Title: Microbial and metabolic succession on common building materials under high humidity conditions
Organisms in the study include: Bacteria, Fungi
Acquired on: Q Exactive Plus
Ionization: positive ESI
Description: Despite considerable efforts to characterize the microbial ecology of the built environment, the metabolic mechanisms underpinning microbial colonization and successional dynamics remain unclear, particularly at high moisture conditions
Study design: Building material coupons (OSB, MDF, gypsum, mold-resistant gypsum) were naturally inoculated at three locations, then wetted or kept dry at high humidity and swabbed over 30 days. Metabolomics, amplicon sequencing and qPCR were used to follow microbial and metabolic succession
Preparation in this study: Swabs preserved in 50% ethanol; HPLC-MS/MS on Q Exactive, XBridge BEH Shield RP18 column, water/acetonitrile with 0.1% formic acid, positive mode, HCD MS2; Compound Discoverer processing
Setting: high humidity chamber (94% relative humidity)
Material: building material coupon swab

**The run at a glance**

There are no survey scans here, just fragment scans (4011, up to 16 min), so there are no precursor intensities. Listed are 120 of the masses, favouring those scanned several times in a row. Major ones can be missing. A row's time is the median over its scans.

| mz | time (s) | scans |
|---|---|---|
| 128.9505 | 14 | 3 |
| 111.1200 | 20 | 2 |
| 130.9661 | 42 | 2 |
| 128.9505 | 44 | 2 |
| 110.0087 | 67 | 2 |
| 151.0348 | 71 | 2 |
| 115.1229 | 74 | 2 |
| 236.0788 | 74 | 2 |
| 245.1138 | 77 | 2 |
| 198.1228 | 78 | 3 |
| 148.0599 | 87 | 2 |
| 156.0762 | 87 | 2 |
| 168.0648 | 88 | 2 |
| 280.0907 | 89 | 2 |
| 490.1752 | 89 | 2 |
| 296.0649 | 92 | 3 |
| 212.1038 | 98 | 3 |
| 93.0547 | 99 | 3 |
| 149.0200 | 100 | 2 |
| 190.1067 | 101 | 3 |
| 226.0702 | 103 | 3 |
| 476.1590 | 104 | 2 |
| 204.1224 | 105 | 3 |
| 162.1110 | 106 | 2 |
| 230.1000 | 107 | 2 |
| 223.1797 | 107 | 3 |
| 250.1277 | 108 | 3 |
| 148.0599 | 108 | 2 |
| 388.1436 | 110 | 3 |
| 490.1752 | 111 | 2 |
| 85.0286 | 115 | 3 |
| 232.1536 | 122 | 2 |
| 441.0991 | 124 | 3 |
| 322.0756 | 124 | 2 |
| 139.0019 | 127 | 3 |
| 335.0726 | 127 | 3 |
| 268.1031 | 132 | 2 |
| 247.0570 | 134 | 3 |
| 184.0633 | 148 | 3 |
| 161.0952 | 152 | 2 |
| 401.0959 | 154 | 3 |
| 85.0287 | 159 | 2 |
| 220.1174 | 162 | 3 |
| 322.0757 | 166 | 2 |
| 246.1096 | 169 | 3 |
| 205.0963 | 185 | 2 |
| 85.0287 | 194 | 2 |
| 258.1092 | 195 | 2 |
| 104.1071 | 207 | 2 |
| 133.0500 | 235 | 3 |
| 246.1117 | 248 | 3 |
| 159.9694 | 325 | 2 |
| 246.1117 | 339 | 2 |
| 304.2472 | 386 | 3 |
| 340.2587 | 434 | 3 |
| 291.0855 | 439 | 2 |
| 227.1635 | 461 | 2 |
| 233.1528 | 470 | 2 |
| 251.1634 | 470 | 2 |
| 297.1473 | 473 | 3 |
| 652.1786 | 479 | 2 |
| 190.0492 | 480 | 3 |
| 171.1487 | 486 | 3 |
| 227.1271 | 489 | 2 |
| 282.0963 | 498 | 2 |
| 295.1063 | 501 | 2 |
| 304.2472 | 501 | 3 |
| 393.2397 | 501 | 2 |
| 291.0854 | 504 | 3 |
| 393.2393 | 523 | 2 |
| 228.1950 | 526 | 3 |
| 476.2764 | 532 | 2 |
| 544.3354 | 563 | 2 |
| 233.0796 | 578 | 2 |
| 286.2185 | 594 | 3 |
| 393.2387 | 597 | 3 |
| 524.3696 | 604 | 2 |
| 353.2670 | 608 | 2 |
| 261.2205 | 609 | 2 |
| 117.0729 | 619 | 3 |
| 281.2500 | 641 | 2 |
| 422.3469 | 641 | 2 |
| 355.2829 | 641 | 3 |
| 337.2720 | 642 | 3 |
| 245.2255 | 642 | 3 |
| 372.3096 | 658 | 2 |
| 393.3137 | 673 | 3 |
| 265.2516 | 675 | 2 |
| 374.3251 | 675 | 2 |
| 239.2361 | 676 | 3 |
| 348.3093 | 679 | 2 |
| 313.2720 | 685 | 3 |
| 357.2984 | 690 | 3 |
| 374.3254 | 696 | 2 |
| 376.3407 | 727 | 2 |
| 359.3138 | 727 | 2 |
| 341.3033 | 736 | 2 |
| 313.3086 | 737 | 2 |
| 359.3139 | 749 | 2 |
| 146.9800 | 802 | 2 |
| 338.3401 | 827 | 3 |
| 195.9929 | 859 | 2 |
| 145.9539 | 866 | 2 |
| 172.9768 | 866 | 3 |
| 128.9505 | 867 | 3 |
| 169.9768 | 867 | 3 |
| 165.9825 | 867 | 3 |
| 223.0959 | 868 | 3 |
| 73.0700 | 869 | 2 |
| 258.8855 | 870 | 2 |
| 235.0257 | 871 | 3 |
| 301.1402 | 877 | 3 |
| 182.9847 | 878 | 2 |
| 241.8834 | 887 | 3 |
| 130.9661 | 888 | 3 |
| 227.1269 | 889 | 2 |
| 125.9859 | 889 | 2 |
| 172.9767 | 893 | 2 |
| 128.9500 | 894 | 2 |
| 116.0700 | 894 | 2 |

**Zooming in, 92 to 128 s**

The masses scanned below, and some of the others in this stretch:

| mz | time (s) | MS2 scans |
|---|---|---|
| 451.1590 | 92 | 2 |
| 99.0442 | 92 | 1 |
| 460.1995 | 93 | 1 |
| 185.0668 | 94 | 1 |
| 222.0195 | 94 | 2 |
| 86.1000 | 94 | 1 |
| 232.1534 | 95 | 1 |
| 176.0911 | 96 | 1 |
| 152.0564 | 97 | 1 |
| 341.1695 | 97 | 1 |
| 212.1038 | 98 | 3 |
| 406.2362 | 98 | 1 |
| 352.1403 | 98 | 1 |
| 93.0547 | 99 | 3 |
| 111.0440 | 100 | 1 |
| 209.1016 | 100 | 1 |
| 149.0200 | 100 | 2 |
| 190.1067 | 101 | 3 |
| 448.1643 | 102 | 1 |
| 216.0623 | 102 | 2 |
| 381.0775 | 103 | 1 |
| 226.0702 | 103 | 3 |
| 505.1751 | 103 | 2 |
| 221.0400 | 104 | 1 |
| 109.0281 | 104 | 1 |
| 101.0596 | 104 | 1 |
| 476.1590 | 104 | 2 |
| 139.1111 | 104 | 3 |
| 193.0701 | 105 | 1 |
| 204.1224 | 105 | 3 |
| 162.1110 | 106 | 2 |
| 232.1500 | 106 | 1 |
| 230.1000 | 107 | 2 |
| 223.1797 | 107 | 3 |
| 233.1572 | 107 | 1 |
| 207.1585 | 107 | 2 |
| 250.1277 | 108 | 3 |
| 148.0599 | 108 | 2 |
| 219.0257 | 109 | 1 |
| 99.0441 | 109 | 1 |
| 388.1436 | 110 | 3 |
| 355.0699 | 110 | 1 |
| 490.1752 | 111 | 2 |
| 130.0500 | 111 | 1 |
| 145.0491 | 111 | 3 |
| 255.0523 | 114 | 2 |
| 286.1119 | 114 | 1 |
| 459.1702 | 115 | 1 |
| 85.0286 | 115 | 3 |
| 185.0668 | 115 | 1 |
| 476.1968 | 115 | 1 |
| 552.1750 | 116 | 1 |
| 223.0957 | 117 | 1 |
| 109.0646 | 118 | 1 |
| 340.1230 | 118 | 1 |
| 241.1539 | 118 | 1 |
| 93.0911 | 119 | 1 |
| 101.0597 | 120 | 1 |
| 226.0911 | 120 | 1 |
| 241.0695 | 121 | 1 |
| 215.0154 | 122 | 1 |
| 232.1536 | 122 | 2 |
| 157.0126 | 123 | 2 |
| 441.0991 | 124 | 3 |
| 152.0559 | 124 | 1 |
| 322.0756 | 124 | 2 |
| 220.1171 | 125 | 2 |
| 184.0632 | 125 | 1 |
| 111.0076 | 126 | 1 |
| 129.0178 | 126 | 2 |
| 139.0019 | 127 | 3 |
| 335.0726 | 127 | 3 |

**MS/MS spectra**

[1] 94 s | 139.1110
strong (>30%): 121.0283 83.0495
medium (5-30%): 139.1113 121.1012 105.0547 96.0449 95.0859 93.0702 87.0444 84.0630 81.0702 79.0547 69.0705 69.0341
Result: Ion C9H15O+, likely [M+H]+ of C9H14O; structure open. (p = 0.71).
Ranked candidates for C9H14O [M+H]+:
0.04 Isophorone, CC1=CC(=O)CC(C)(C)C1
0.04 7-methylocta-1,6-dien-3-one, C=CC(=O)CCC=C(C)C
0.03 Trans,cis-2,6-Nonadienal, CCC=CCCC=CC=O
0.89 something else
Peak assignments:
69.0341 C4H5O+ (C5H10 lost)
69.0705 C5H9+ (C4H6O lost)
79.0547 C6H7+ (C3H8O lost)
81.0702 C6H9+ (C3H6O lost)
83.0495 C5H7O+ (C4H8 lost)
93.0702 C7H9+ (C2H6O lost)
95.0859 C7H11+ (C2H4O lost)
121.1012 C9H13+ (H2O lost)
139.1113 C9H15O+ precursor

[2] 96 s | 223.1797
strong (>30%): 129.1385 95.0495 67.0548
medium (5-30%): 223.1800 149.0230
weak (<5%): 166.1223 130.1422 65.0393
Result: The ion is C13H23N2O+. (p = 0.99).
Peak assignments:
67.0548 C5H7+
95.0495 C6H7O+
129.1385 C7H17N2+ (C6H6O lost)
166.1223 C10H16NO+ (C3H7N lost)
223.1800 C13H23N2O+ precursor

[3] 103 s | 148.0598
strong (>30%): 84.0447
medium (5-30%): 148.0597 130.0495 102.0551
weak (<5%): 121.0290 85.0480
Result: Level 2: glutamic acid | C5H9NO4 | [M+H]+ | C(CC(N)C(=O)O)C(=O)O A positional isomer or stereoisomer could give the same spectrum. (Organic acids and derivatives / Carboxylic acids and derivatives).
Peak assignments:
84.0447 C4H6NO+ (CH2O2 + H2O lost)
102.0551 C4H8NO2+ (CH2O2 lost)
130.0495 C5H8NO3+ (H2O lost)
148.0597 C5H10NO4+ precursor

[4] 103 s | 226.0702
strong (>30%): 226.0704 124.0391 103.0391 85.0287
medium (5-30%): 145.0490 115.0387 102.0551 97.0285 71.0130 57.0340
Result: The ion is C10H12NO5+. (p = 0.99).
Ranked candidates for C10H12NO5 [M]+:
0.09 O=C(O)CC(O)C[n+]1cccc(C(=O)O)c1 (in silico)
0.07 O=C(O)c1ccc[n+](CCC(O)C(=O)O)c1 (in silico)
0.84 something else
Peak assignments:
57.0340 C3H5O+
71.0130 C3H3O2+
85.0287 C4H5O2+
97.0285 C5H5O2+
102.0551 C4H8NO2+
103.0391 C4H7O3+
115.0387 C5H7O3+
124.0391 C6H6NO2+
145.0490 C6H9O4+ (C4H3NO lost)
226.0704 C10H12NO5+ precursor

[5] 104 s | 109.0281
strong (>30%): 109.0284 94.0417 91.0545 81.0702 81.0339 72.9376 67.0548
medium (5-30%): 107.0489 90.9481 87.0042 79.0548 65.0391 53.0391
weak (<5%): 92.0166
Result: The ion is C6H5O2+.

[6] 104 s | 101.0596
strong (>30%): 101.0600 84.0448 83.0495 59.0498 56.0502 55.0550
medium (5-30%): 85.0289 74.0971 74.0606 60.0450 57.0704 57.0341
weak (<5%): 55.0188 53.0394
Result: Tentatively 5-valerolactone, O=C1CCCCO1 (C5H8O2, [M+H]+). (p = 0.54).
Ranked candidates for C5H8O2 [M+H]+:
0.54 5-valerolactone, O=C1CCCCO1
0.06 Gamma-Valerolactone, CC1CCC(=O)O1
0.04 4-pentenoic acid, C=CCCC(=O)O
0.36 something else
Peak assignments:
53.0394 C4H5+ (CH4O2 lost)
55.0550 C4H7+ (CH2O2 lost)
57.0341 C3H5O+ (C2H4O lost)
57.0704 C4H9+ (CO2 lost)
59.0498 C3H7O+ (C2H2O lost)
83.0495 C5H7O+ (H2O lost)
85.0289 C4H5O2+ (CH4 lost)
101.0600 C5H9O2+ precursor

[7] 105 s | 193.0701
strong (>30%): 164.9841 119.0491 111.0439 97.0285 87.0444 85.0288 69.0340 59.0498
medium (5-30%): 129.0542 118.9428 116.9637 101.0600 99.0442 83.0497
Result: Ion C7H13O6+, likely [M+H]+ of C7H12O6; structure open. (p = 0.94).
Peak assignments:
59.0498 C3H7O+
69.0340 C4H5O+
83.0497 C5H7O+
85.0288 C4H5O2+
87.0444 C4H7O2+
97.0285 C5H5O2+
99.0442 C5H7O2+ (C2H6O4 lost)
101.0600 C5H9O2+ (C2H4O4 lost)
111.0439 C6H7O2+
129.0542 C6H9O3+ (CH2O2 + H2O lost)

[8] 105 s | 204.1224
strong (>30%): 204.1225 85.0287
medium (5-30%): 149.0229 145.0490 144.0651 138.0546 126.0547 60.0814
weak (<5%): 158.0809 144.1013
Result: Formula C9H18NO4, ion [M]+. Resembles Acetylcarnitine (O(C(C)=O)C(CC(=O)O)C[N+](C)(C)C) but not peak for peak; possibly an isomer. Lipid shorthand: CAR 2:0.
Peak assignments:
60.0814 C3H10N+
85.0287 C4H5O2+
144.1013 C7H14NO2+ (C2H4O2 lost)
145.0490 C6H9O4+ (C3H9N lost)
204.1225 C9H18NO4+ precursor

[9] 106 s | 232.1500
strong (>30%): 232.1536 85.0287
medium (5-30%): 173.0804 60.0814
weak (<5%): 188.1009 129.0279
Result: Small ions: 60.0814 C3H10N+. Formula: undetermined. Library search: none.

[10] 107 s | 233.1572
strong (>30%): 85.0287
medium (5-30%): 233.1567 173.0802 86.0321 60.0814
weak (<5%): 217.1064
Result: The ion is C11H22NO4+. The selected precursor is its M+1 isotope peak. (p = 0.98)

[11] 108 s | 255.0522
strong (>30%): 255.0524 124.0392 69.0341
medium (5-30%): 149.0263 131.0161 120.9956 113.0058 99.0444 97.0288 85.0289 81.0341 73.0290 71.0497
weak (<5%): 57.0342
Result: Tentative formulas, best first: C10H12N2O4P+ 0.54; C11H12ClN2O3+ 0.14. Top candidate: [M+H]+ of C10H11N2O4P. Assuming C10H12N2O4P+: fragments: 81.0341 C5H5O+, 71.0497 C4H7O+, 69.0341 C4H5O+, 57.0342 C3H5O+. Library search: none.

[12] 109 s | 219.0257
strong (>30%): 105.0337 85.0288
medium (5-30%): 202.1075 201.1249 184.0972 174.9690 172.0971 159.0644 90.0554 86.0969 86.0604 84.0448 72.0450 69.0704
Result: Tentative composition C6H12KO6+. This scan alone may not settle the call.

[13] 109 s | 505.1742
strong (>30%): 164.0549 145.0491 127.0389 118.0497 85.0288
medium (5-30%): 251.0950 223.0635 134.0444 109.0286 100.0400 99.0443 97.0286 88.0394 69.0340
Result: The ion is C18H33O16+. (p = 1.00). Likely class: Organooxygen compounds.
Peak assignments:
69.0340 C4H5O+
85.0288 C4H5O2+
97.0286 C5H5O2+
99.0443 C5H7O2+
109.0286 C6H5O2+
127.0389 C6H7O3+
145.0491 C6H9O4+

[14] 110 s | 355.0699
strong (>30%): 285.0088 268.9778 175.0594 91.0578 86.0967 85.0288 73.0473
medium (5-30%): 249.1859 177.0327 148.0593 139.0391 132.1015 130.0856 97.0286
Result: Reads as siloxane background ion. This scan alone may not settle the call. (p = 0.92)

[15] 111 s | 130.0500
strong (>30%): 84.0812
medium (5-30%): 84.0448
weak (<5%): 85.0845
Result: Ion C5H8NO3+, likely [M+H]+ of C5H7NO3; structure open. Much of the strong signal is not assigned to this ion.

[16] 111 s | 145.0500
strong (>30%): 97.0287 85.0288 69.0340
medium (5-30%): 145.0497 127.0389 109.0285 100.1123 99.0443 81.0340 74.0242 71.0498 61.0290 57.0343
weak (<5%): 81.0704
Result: The ion is C6H9O4+. (p = 1.00).
Peak assignments:
57.0343 C3H5O+ (C3H4O3 lost)
61.0290 C2H5O2+ (C4H4O2 lost)
69.0340 C4H5O+ (C2H4O3 lost)
71.0498 C4H7O+ (C2H2O3 lost)
81.0340 C5H5O+ (CH2O2 + H2O lost)
85.0288 C4H5O2+ (C2H4O2 lost)
97.0287 C5H5O2+ (CH4O2 lost)
99.0443 C5H7O2+ (CH2O2 lost)
109.0285 C6H5O2+ (2 H2O lost)
127.0389 C6H7O3+ (H2O lost)
145.0497 C6H9O4+ precursor

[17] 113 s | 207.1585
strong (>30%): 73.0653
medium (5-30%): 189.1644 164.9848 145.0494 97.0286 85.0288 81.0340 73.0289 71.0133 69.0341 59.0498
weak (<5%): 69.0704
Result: Ion C10H23O4+, likely [M+H]+ of C10H22O4; structure open. (p = 0.96).
Ranked candidates for C10H22O4 [M+H]+:
0.17 COCC(C)OCC(C)OCC(C)O
0.83 something else
Peak assignments:
59.0498 C3H7O+
69.0341 C4H5O+
71.0133 C3H3O2+
73.0289 C3H5O2+
73.0653 C4H9O+
81.0340 C5H5O+
85.0288 C4H5O2+

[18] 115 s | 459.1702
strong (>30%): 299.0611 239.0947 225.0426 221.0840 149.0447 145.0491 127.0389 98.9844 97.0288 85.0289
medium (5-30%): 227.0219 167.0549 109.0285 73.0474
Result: Small ions: 109.0285 C6H5O2+, 97.0288 C5H5O2+, 85.0289 C4H5O2+. Formula: undetermined. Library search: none.

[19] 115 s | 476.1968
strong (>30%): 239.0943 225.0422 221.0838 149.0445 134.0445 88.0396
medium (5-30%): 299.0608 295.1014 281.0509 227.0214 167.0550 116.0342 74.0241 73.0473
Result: Small ions: 116.0342 C4H6NO3+, 88.0396 C3H6NO2+, 74.0241 C2H4NO2+. Formula: undetermined. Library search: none.

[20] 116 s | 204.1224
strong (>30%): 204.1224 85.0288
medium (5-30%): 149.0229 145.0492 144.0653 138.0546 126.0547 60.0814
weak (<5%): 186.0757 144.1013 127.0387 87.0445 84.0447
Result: [M]+ of C9H18NO4; a weak lead is Acetylcarnitine, CC(=O)OC(CC(=O)O)C[N+](C)(C)C or something close to it. (p = 0.57). Likely class: Fatty Acyls.
Peak assignments:
60.0814 C3H10N+
85.0288 C4H5O2+
126.0547 C6H8NO2+
138.0546 C7H8NO2+
144.0653 C6H10NO3+ (C3H8O lost)
145.0492 C6H9O4+ (C3H9N lost)
204.1224 C9H18NO4+ precursor

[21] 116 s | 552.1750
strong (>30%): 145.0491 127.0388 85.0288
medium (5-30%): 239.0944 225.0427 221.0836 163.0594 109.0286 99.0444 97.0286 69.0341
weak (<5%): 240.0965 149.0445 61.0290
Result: Small ions: 109.0286 C6H5O2+, 99.0444 C5H7O2+, 97.0286 C5H5O2+, 85.0288 C4H5O2+, 69.0341 C4H5O+. Formula: undetermined. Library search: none.

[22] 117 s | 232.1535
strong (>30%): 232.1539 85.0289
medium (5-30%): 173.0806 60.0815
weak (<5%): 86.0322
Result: Lipid CAR 4:0 (C11H21NO4, [M+H]+), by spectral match.
Peak assignments:
60.0815 C3H10N+
85.0289 C4H5O2+
173.0806 C8H13O4+ (C3H9N lost)
232.1539 C11H22NO4+ precursor

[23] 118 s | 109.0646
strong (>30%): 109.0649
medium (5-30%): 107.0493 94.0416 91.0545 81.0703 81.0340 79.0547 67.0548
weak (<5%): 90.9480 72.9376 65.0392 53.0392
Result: The ion is C7H9O+. May be an in-source fragment. (p = 1.00).
Peak assignments:
53.0392 C4H5+ (C3H4O lost)
65.0392 C5H5+ (C2H4O lost)
67.0548 C5H7+ (C2H2O lost)
79.0547 C6H7+ (CH2O lost)
81.0340 C5H5O+ (C2H4 lost)
81.0703 C6H9+ (CO lost)
91.0545 C7H7+ (H2O lost)
94.0416 C6H6O+•
109.0649 C7H9O+ precursor

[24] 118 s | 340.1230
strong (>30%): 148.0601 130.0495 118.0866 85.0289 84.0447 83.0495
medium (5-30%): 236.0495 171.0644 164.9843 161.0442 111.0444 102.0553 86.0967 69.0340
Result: Tentative composition C12H22NO10+. (p = 0.63).
Peak assignments:
69.0340 C4H5O+
83.0495 C5H7O+
84.0447 C4H6NO+
85.0289 C4H5O2+
86.0967 C5H12N+
102.0553 C4H8NO2+
111.0444 C6H7O2+
118.0866 C5H12NO2+
130.0495 C5H8NO3+
148.0601 C5H10NO4+
161.0442 C6H9O5+
171.0644 C8H11O4+

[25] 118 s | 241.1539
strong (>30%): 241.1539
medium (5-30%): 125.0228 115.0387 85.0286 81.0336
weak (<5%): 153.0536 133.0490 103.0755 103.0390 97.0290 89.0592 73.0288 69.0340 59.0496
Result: Tentative composition C12H21N2O3+. (p = 0.89).
Ranked candidates for C12H20N2O3 [M+H]+:
0.25 Tetrabarbital, CCCC(CC)C1(CC)C(=O)NC(=O)NC1=O
0.75 something else
Peak assignments:
59.0496 C3H7O+
69.0340 C4H5O+
73.0288 C3H5O2+
81.0336 C5H5O+
85.0286 C4H5O2+
97.0290 C5H5O2+
103.0390 C4H7O3+
103.0755 C5H11O2+
115.0387 C5H7O3+
125.0228 C6H5O3+
241.1539 C12H21N2O3+ precursor

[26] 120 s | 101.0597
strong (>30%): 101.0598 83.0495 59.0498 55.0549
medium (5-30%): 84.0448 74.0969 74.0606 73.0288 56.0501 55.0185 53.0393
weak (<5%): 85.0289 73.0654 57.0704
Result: The ion is C5H9O2+. May be an in-source fragment. (p = 1.00).
Peak assignments:
53.0393 C4H5+ (CH4O2 lost)
55.0185 C3H3O+ (C2H6O lost)
55.0549 C4H7+ (CH2O2 lost)
57.0704 C4H9+ (CO2 lost)
59.0498 C3H7O+ (C2H2O lost)
73.0288 C3H5O2+ (C2H4 lost)
73.0654 C4H9O+ (CO lost)
83.0495 C5H7O+ (H2O lost)
85.0289 C4H5O2+ (CH4 lost)
101.0598 C5H9O2+ precursor

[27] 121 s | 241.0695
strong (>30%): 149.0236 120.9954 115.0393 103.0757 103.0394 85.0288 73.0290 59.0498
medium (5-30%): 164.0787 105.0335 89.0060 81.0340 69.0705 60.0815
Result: Tentative composition C11H13O6+. (p = 0.84).
Peak assignments:
59.0498 C3H7O+
69.0705 C5H9+
73.0290 C3H5O2+
81.0340 C5H5O+
85.0288 C4H5O2+
103.0394 C4H7O3+
105.0335 C7H5O+
115.0393 C5H7O3+
149.0236 C8H5O3+ (C3H8O3 lost)

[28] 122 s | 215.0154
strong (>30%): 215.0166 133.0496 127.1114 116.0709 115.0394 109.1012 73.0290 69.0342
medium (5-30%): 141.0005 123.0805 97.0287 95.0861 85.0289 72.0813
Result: The ion is C6H8NaO7+. Another ion of the same compound would help confirm this. Much of the strong signal is not assigned to this ion.

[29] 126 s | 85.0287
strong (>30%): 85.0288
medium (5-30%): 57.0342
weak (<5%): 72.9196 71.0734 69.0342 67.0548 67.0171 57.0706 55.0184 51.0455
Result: Ion C4H5O2+, likely [M+H]+ of C4H4O2; structure open. (p = 0.80).
Peak assignments:
55.0184 C3H3O+ (CH2O lost)
57.0342 C3H5O+ (CO lost)
67.0171 C4H3O+ (H2O lost)
85.0288 C4H5O2+ precursor

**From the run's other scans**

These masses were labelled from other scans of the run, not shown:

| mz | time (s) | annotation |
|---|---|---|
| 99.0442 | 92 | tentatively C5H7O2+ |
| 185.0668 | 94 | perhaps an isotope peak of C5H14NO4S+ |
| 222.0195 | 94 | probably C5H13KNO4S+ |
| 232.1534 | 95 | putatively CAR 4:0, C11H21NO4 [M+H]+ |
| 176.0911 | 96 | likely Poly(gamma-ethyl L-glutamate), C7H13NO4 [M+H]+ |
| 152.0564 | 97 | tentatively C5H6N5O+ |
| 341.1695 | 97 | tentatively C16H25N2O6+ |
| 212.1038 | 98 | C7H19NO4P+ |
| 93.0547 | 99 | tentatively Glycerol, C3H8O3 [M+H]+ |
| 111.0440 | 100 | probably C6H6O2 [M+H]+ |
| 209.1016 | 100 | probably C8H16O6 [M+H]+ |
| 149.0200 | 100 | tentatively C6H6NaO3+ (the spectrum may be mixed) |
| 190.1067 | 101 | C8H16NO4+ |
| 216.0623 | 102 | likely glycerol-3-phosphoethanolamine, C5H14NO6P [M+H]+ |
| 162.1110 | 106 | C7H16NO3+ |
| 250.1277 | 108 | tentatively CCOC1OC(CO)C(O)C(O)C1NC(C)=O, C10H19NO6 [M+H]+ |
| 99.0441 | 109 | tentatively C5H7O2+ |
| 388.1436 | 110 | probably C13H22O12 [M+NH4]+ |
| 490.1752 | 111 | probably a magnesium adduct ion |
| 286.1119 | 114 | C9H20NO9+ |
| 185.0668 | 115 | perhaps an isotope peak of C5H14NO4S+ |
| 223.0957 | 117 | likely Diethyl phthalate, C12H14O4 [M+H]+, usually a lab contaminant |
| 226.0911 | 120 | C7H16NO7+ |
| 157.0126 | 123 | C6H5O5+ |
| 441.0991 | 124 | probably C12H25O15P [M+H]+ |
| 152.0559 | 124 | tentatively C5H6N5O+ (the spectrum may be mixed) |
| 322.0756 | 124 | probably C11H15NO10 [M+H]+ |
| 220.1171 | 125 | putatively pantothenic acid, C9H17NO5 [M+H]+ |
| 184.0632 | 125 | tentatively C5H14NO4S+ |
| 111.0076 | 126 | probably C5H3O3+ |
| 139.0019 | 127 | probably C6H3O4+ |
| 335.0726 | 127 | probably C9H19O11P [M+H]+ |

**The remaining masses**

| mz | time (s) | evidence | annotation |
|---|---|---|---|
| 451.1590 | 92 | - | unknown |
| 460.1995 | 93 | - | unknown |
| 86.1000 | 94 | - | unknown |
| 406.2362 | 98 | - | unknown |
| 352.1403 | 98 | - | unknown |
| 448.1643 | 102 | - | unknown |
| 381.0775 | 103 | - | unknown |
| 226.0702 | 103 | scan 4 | C10H12NO5+ |
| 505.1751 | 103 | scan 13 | C18H33O16+ |
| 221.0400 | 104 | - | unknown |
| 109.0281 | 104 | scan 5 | probably C6H5O2+ |
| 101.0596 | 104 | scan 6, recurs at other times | tentatively 5-valerolactone, C5H8O2 [M+H]+ (perhaps background, or a peak's tail) |
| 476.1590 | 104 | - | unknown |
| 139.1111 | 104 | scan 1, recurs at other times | probably C9H14O [M+H]+ (perhaps background, or a peak's tail) |
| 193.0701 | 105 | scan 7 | probably C7H12O6 [M+H]+ |
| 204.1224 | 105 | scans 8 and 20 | tentatively Acetylcarnitine or an isomer, C9H18NO4 [M]+ |
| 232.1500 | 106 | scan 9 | unknown |
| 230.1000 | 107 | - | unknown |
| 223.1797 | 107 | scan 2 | C13H23N2O+ |
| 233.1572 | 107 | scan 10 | perhaps an isotope peak of C11H22NO4+ |
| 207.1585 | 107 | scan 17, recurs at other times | probably C10H22O4 [M+H]+ (perhaps background, or a peak's tail) |
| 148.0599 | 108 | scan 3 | putatively glutamic acid, C5H9NO4 [M+H]+ |
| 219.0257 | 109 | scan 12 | tentatively C6H12KO6+ |
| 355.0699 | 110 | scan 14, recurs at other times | probably a siloxane background ion (perhaps background, or a peak's tail) |
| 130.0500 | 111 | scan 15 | probably C5H7NO3 [M+H]+ (the spectrum may be mixed) |
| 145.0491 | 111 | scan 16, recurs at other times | C6H9O4+ (perhaps background, or a peak's tail) |
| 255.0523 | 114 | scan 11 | unknown |
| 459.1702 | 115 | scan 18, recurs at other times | unknown (perhaps background, or a peak's tail) |
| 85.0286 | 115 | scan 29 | probably C4H4O2 [M+H]+ |
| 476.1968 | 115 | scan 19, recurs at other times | unknown (perhaps background, or a peak's tail) |
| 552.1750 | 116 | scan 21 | unknown |
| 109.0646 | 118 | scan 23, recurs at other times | C7H9O+ (perhaps background, or a peak's tail) |
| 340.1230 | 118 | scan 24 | tentatively C12H22NO10+ |
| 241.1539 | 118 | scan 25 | tentatively C12H21N2O3+ |
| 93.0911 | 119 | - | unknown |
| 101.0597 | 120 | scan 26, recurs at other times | C5H9O2+ (perhaps background, or a peak's tail) |
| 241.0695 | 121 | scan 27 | tentatively C11H13O6+ |
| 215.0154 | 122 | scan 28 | probably C6H8NaO7+ (the spectrum may be mixed) |
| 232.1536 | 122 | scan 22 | putatively CAR 4:0, C11H21NO4 [M+H]+ |
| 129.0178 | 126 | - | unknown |